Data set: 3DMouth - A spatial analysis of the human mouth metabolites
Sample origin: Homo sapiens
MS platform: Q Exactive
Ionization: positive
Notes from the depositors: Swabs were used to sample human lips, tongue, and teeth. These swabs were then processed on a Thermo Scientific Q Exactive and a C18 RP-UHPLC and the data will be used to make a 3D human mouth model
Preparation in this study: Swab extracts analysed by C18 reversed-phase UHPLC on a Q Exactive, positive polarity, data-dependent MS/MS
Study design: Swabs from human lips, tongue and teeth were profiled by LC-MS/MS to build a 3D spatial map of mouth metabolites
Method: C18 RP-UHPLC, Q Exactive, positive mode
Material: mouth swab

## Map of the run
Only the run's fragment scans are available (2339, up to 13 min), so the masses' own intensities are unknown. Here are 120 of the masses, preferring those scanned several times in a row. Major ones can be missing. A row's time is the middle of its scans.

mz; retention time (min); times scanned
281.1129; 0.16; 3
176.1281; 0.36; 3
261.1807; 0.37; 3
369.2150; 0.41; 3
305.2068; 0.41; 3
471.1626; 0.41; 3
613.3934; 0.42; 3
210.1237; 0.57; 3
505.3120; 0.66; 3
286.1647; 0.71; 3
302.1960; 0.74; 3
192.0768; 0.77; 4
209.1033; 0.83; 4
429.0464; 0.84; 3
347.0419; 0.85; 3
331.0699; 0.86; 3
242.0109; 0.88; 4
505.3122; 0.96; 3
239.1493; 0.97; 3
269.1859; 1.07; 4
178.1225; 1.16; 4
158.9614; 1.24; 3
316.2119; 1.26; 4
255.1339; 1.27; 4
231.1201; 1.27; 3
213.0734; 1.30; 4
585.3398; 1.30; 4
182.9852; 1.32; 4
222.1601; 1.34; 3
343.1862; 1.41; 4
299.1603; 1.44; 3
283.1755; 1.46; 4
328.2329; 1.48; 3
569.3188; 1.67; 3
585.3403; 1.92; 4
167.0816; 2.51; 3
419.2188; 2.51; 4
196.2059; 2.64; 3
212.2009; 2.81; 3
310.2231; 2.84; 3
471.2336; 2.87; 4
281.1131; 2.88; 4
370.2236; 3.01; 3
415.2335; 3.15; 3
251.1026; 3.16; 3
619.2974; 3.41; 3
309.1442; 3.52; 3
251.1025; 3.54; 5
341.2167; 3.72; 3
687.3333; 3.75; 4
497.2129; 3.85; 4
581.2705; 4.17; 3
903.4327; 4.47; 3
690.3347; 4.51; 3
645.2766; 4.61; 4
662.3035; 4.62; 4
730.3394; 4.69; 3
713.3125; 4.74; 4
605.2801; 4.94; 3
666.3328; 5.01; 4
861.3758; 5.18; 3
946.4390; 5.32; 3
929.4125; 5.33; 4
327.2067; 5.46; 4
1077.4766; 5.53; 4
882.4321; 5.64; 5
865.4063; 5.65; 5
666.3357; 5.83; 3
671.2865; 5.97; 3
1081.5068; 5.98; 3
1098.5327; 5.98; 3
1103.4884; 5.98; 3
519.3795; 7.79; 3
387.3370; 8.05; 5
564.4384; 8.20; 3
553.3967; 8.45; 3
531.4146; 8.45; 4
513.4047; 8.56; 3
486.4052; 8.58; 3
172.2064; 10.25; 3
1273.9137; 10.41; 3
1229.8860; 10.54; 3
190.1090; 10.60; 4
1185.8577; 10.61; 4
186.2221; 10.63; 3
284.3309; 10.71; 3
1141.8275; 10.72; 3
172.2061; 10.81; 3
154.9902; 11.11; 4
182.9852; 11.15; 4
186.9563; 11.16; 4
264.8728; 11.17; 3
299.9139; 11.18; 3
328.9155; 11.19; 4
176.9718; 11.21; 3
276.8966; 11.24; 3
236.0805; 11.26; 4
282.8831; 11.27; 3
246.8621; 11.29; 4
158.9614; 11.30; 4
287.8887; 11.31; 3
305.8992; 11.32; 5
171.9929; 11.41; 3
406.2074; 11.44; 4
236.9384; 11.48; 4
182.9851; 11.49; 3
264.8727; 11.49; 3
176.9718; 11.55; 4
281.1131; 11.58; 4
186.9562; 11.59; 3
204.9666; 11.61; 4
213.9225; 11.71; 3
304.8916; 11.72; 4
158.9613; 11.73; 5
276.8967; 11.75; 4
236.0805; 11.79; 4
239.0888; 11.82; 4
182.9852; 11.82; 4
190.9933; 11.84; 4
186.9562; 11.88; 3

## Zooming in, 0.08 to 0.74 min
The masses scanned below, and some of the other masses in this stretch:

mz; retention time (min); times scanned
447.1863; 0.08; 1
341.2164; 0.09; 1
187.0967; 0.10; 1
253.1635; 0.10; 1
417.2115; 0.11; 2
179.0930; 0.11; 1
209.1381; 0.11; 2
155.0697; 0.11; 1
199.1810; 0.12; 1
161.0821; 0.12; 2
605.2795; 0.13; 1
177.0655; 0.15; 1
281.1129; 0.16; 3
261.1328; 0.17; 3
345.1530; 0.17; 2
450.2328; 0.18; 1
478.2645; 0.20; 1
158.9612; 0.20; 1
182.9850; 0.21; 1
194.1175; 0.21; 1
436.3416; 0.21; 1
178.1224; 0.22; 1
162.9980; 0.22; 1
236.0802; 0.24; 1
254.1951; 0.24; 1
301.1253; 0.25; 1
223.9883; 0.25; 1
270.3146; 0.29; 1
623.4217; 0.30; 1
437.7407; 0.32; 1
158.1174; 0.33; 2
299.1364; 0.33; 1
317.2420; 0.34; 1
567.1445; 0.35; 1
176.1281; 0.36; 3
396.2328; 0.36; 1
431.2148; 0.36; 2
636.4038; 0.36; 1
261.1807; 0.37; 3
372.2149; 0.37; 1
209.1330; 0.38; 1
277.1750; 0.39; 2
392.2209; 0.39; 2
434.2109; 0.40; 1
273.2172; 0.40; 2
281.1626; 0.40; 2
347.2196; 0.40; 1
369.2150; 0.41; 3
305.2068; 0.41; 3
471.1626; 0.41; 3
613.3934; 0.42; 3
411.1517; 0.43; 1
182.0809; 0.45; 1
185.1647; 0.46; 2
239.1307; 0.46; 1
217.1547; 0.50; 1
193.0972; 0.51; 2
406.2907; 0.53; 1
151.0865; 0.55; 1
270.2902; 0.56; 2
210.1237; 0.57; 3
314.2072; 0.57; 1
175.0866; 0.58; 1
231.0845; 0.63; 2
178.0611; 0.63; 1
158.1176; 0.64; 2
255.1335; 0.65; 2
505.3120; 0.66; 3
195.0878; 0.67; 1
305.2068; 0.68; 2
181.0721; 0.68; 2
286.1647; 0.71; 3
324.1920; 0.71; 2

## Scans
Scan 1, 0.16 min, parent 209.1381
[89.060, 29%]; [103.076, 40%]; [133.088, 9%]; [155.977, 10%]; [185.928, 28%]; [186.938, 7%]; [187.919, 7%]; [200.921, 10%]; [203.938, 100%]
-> Composition C9H21O5+; not identified further. Some main peaks are unassigned, so the spectrum may be mixed.

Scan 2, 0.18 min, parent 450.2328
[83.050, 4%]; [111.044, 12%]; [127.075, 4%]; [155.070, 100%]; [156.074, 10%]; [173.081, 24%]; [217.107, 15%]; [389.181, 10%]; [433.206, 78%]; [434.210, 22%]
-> Likely 1,4,7,14,17,20-hexaoxacyclohexacosane-8,13,21,26-tetrone, O=C1CCCCC(=O)OCCOCCOC(=O)CCCCC(=O)OCCOCCO1 (C20H32O10, [M+NH4]+).
Chance of each structure for C20H32O10 [M+NH4]+:
  1,4,7,14,17,20-hexaoxacyclohexacosane-8,13,21,26-tetrone, O=C1CCCCC(=O)OCCOCCOC(=O)CCCCC(=O)OCCOCCO1: 74%
  not listed: 26%
Peak formulas, by exact mass:
  433.206 C20H33O10+
  389.181 C18H29O9+
  217.107 C10H17O5+
  127.075 C7H11O2+
  111.044 C6H7O2+
  83.050 C5H7O+

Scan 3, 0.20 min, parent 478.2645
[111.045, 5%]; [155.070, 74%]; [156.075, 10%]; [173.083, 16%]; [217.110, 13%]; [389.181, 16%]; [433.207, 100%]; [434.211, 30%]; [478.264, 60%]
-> Tentative formulas, best first: C26H40NO5S+, score 0.09. Mass differences fit C2H7N to 433.207. Fragments with one fitting formula: 111.045 C6H7O2+.

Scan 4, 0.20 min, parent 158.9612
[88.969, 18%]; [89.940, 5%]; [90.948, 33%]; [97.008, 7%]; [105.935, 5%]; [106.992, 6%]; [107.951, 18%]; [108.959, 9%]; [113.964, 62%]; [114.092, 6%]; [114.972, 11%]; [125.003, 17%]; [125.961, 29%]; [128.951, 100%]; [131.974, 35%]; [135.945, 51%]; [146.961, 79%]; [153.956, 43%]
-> Reads as inorganic or metal-containing ion.

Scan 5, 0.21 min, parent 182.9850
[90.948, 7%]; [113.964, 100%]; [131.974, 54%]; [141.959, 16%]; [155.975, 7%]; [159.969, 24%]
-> Reads as inorganic or metal-containing ion.

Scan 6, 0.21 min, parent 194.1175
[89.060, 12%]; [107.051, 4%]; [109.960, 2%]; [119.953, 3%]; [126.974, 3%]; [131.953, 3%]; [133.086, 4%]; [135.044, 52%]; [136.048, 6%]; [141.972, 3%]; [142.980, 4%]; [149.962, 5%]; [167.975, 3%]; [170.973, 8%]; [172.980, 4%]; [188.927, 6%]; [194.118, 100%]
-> Composition C11H16NO2+; not identified further. This scan alone may not settle the call.
Peak formulas, by exact mass:
  194.118 precursor
  135.044 C8H7O2+

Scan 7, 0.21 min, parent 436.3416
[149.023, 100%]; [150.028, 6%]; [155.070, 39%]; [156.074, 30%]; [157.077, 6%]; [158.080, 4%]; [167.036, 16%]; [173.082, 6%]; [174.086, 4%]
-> C26H46NO4+; most likely C26H42O4 as [M+NH4]+. No structure assigned. This scan alone may not settle the call.
Chance of each structure for C26H42O4 [M+NH4]+:
  Dinonyl phthalate, CCCCCCCCCOC(=O)c1ccccc1C(=O)OCCCCCCCCC: 7%
  dinonan-2-yl benzene-1,3-dicarboxylate, CCCCCCCC(C)OC(=O)c1cccc(C(=O)OC(C)CCCCCCC)c1: 3%
  not listed: 90%
Peak formulas, by exact mass:
  149.023 C8H5O3+

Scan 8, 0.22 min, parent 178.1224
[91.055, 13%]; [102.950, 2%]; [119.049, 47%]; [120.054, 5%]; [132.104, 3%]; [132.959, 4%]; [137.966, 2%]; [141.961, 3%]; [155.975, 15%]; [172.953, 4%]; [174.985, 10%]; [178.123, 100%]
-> Ion formula probably C11H16NO+.
Peak formulas, by exact mass:
  178.123 precursor
  119.049 C8H7O+
  91.055 C7H7+

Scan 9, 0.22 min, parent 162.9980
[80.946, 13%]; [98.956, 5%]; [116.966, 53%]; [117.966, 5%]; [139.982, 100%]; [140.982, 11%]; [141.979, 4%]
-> Reads as inorganic or metal-containing ion.

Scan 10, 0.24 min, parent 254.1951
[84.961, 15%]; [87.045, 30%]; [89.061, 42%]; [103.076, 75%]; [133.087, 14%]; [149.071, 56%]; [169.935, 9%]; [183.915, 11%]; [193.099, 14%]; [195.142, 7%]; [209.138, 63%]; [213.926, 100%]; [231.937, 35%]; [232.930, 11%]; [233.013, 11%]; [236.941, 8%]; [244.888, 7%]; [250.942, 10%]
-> Ion formula probably C11H28NO5+. Some main peaks are unassigned, so the spectrum may be mixed.

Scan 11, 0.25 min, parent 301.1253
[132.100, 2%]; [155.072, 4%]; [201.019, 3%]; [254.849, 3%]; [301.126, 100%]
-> Ion formula probably C12H22NaO7+. This scan alone may not settle the call.

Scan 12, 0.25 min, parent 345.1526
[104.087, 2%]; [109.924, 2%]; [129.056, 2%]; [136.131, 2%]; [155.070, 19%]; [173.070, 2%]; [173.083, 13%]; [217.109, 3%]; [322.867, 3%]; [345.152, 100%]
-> Composition C14H26NaO8+; not identified further. Another ion of the same compound would help confirm this.

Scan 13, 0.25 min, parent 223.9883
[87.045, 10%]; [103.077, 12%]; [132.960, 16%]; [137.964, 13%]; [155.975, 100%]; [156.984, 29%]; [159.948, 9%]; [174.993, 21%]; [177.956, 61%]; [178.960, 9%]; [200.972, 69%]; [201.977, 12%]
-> Reads as inorganic or metal-containing ion.

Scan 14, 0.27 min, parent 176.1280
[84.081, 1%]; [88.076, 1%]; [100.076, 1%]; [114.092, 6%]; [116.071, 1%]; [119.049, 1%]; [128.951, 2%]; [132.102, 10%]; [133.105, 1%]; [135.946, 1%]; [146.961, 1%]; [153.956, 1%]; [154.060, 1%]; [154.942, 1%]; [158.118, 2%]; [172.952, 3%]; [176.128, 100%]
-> C8H18NO3+; most likely C8H17NO3 as [M+H]+. No structure assigned.
Peak formulas, by exact mass:
  176.128 precursor
  158.118 C8H16NO2+
  132.102 C6H14NO2+
  116.071 C5H10NO2+
  114.092 C6H12NO+
  100.076 C5H10NO+
  88.076 C4H10NO+
  84.081 C5H10N+

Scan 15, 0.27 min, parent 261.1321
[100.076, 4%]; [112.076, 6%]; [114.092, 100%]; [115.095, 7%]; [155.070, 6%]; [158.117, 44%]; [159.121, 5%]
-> Ion formula probably C12H21O6+. This scan alone may not settle the call. Some main peaks are unassigned, so the spectrum may be mixed.

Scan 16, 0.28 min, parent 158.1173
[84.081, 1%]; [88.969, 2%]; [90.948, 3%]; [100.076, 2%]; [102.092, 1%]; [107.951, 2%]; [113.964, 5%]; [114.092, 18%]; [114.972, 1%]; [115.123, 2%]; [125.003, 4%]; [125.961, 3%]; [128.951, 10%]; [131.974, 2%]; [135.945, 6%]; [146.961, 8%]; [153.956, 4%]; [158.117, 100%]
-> Composition C8H16NO2+; not identified further. This scan alone may not settle the call.

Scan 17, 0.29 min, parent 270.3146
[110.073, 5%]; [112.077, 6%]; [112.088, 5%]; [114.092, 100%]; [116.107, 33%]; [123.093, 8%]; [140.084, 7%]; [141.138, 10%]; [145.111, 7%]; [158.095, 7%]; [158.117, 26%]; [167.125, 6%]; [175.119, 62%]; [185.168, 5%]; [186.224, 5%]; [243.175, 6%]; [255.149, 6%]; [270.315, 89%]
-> Ion formula probably C18H40N+. This scan alone may not settle the call. Some main peaks are unassigned, so the spectrum may be mixed.

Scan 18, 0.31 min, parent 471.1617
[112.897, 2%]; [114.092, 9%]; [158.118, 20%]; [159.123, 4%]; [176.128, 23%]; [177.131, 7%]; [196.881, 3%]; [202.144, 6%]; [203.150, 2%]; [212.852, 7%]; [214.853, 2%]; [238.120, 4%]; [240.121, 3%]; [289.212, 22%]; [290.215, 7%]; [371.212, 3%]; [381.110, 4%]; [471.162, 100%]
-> Ion formula probably C20H32KO10+. Another ion of the same compound would help confirm this.

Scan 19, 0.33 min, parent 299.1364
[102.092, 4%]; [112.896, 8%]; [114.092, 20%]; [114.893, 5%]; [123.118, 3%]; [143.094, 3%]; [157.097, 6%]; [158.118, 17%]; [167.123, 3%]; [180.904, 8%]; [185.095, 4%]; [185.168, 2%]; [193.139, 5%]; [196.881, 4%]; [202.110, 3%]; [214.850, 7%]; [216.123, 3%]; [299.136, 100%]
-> Ion formula probably C12H24KN2O4+. Another ion of the same compound would help confirm this.
Peak formulas, by exact mass:
  299.136 precursor
  216.123 C10H18NO4+
  185.095 C8H18KO2+
  158.118 C8H16NO2+
  157.097 C7H13N2O2+
  114.092 C6H12NO+
  102.092 C5H12NO+

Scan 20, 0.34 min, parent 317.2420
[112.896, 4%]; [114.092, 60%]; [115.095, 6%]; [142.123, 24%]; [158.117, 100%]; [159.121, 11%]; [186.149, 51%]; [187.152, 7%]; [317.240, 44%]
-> Tentative formulas, best first: C16H33N2O4+, score 0.30.

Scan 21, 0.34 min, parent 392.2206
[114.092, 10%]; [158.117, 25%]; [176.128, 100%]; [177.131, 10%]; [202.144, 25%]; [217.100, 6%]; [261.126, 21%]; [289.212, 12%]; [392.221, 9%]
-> Tentative formulas, best first: C17H34N3O5S+, score 0.16.

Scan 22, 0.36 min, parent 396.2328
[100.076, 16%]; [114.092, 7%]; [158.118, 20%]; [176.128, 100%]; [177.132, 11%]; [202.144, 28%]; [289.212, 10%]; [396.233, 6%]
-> Tentative formulas, best first: C20H34N3O3S+, score 0.15.

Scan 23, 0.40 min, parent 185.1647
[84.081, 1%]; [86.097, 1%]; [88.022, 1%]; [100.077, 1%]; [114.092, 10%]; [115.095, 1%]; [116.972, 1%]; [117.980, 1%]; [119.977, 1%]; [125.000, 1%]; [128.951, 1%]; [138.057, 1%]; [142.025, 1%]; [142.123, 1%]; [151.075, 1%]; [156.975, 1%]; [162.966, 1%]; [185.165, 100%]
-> Ion formula probably C10H21N2O+.
Peak formulas, by exact mass:
  185.165 precursor
  142.123 C8H16NO+
  114.092 C6H12NO+
  100.077 C5H10NO+
  86.097 C5H12N+
  84.081 C5H10N+

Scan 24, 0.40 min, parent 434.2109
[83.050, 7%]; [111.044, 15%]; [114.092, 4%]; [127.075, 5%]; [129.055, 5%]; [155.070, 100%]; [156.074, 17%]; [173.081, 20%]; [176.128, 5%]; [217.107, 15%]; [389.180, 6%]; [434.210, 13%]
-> C20H33O10+; most likely C20H32O10 as [M+H]+. No structure assigned. The selected precursor is its M+1 isotope peak.

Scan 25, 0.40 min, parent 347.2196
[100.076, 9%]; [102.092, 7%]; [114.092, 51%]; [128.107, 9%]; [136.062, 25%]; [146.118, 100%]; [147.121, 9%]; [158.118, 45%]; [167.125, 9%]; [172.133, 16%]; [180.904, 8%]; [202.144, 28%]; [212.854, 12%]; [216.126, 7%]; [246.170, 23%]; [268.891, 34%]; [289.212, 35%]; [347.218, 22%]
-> Tentative formulas, best first: C16H31N2O6+, score 0.08.

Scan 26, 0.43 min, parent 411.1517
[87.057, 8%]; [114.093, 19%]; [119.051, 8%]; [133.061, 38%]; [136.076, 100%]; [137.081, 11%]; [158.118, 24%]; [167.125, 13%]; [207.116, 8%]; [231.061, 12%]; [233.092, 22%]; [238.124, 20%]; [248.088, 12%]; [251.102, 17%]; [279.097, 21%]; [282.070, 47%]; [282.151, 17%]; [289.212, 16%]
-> Tentatively Tyr-Asp-Asn, NC(=O)CC(NC(=O)C(CC(=O)O)NC(=O)C(N)Cc1ccc(O)cc1)C(=O)O or a related isomer (C17H22N4O8, [M+H]+).
Peak formulas, by exact mass:
  279.097 C13H15N2O5+
  251.102 C12H15N2O4+
  248.088 C8H14N3O6+
  238.124 C16H16NO+
  233.092 C12H13N2O3+
  231.061 C8H11N2O6+
  158.118 C8H16NO2+
  136.076 C8H10NO+
  133.061 C4H9N2O3+
  119.051 C8H7O+
  87.057 C3H7N2O+

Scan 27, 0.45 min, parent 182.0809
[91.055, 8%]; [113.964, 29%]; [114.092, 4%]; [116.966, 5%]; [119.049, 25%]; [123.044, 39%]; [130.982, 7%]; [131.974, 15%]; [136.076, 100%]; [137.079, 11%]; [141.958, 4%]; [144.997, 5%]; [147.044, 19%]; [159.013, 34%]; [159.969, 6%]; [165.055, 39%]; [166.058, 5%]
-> Likely Tyrosine, NC(Cc1ccc(O)cc1)C(=O)O (C9H11NO3, [M+H]+).
Chance of each structure for C9H11NO3 [M+H]+:
  Tyrosine, NC(Cc1ccc(O)cc1)C(=O)O: 84%
  not listed: 16%
Peak formulas, by exact mass:
  165.055 C9H9O3+
  147.044 C9H7O2+
  136.076 C8H10NO+ tyrosine immonium
  123.044 C7H7O2+
  119.049 C8H7O+
  91.055 C7H7+ benzyl/tropylium

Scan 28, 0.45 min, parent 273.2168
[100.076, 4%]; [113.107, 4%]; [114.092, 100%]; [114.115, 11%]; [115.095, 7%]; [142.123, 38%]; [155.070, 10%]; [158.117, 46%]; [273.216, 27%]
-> Tentative formulas, best first: C14H29N2O3+, score 0.28.

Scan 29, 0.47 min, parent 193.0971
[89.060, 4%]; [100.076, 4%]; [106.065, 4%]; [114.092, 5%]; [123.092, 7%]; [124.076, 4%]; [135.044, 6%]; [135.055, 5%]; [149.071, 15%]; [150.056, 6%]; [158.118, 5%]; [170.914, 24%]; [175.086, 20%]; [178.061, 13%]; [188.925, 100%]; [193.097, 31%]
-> C10H13N2O2+; most likely C10H12N2O2 as [M+H]+. No structure assigned. Some main peaks are unassigned, so the spectrum may be mixed.

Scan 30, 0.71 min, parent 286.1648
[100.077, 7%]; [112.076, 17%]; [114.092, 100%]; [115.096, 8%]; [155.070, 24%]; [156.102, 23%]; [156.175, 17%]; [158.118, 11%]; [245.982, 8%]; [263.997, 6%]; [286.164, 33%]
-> Formula C14H23NO5 ([M+H]+), rings plus double bonds: 4. No structure assigned.
Peak formulas, by exact mass:
  286.164 precursor
  158.118 C8H16NO2+
  156.175 C10H22N+
  156.102 C8H14NO2+
  114.092 C6H12NO+
  112.076 C6H10NO+
  100.077 C5H10NO+

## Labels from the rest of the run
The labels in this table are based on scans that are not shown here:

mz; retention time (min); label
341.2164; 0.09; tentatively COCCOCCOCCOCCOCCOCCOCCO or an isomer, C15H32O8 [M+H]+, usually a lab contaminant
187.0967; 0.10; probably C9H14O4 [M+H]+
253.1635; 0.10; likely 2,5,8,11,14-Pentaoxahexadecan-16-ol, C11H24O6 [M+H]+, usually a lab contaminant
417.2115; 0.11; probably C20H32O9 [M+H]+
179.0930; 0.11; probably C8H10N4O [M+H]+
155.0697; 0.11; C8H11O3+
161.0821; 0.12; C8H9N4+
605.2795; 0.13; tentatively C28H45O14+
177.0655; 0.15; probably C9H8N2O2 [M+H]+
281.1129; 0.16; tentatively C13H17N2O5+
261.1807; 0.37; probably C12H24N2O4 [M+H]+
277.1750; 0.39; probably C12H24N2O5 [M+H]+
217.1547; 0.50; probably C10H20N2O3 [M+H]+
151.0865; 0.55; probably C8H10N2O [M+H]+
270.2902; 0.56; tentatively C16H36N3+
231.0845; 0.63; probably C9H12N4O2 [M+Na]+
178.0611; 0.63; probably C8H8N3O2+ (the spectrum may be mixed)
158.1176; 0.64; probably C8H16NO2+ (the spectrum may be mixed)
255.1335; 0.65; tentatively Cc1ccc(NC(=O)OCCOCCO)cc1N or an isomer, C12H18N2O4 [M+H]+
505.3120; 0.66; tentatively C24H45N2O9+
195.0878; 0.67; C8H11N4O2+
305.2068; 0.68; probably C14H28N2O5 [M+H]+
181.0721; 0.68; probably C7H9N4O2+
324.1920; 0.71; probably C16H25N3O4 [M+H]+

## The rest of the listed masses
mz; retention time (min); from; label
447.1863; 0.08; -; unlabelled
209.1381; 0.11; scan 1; probably C9H21O5+ (the spectrum may be mixed)
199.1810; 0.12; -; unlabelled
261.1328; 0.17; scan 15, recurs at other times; tentatively C12H21O6+ (the spectrum may be mixed) (perhaps background, or a peak's tail)
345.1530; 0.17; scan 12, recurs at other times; probably C14H26NaO8+ (perhaps background, or a peak's tail)
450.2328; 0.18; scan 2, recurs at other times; likely 1,4,7,14,17,20-hexaoxacyclohexacosane-8,13,21,26-tetrone, C20H32O10 [M+NH4]+, usually a lab contaminant (perhaps background, or a peak's tail)
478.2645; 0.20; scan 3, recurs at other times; unlabelled (perhaps background, or a peak's tail)
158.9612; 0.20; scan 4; probably an inorganic or metal-containing ion
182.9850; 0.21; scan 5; probably an inorganic or metal-containing ion
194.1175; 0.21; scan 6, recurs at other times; probably C11H16NO2+ (perhaps background, or a peak's tail)
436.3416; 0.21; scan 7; probably C26H42O4 [M+NH4]+
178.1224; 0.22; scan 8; tentatively C11H16NO+
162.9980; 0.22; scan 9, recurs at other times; probably an inorganic or metal-containing ion (perhaps background, or a peak's tail)
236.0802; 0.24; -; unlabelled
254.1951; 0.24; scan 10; tentatively C11H28NO5+ (the spectrum may be mixed)
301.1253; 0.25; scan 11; tentatively C12H22NaO7+
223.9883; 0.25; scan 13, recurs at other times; probably an inorganic or metal-containing ion (perhaps background, or a peak's tail)
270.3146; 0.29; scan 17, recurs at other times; tentatively C18H40N+ (the spectrum may be mixed) (perhaps background, or a peak's tail)
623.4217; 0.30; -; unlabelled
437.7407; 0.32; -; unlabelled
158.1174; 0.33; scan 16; probably C8H16NO2+
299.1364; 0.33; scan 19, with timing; probably [M+K]+ of the molecule that gives 261.1807 (C12H24N2O4)
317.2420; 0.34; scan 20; unlabelled
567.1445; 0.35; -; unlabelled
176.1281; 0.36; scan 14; probably C8H17NO3 [M+H]+
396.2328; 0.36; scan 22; unlabelled
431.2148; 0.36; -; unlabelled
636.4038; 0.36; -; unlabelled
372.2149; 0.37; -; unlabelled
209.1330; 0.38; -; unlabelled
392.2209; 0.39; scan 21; unlabelled
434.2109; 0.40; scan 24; perhaps an isotope peak of C20H33O10+
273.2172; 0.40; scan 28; unlabelled
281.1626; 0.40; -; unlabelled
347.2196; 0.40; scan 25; unlabelled
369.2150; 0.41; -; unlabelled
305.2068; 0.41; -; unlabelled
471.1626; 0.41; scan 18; tentatively C20H32KO10+
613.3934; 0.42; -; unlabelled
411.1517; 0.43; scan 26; tentatively Tyr-Asp-Asn or an isomer, C17H22N4O8 [M+H]+
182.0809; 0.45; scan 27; likely Tyrosine, C9H11NO3 [M+H]+
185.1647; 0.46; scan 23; tentatively C10H21N2O+
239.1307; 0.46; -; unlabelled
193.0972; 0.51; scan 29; probably C10H12N2O2 [M+H]+ (the spectrum may be mixed)
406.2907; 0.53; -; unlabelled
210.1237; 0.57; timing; probably [M+NH4]+ of the molecule that gives 193.0972 (C10H12N2O2)
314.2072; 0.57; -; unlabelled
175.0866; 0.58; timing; probably [M+H-H2O]+ of the molecule that gives 193.0972 (C10H12N2O2)
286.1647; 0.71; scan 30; probably C14H23NO5 [M+H]+

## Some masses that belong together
- At 0.37 min, 2 masses probably come from one molecule, C12H24N2O4: 261.1807 [M+H]+ and 299.1364 [M+K]+.
- At 0.51 min, 3 masses probably come from one molecule, C10H12N2O2: 193.0972 [M+H]+, 210.1237 [M+NH4]+ and 175.0866 [M+H-H2O]+.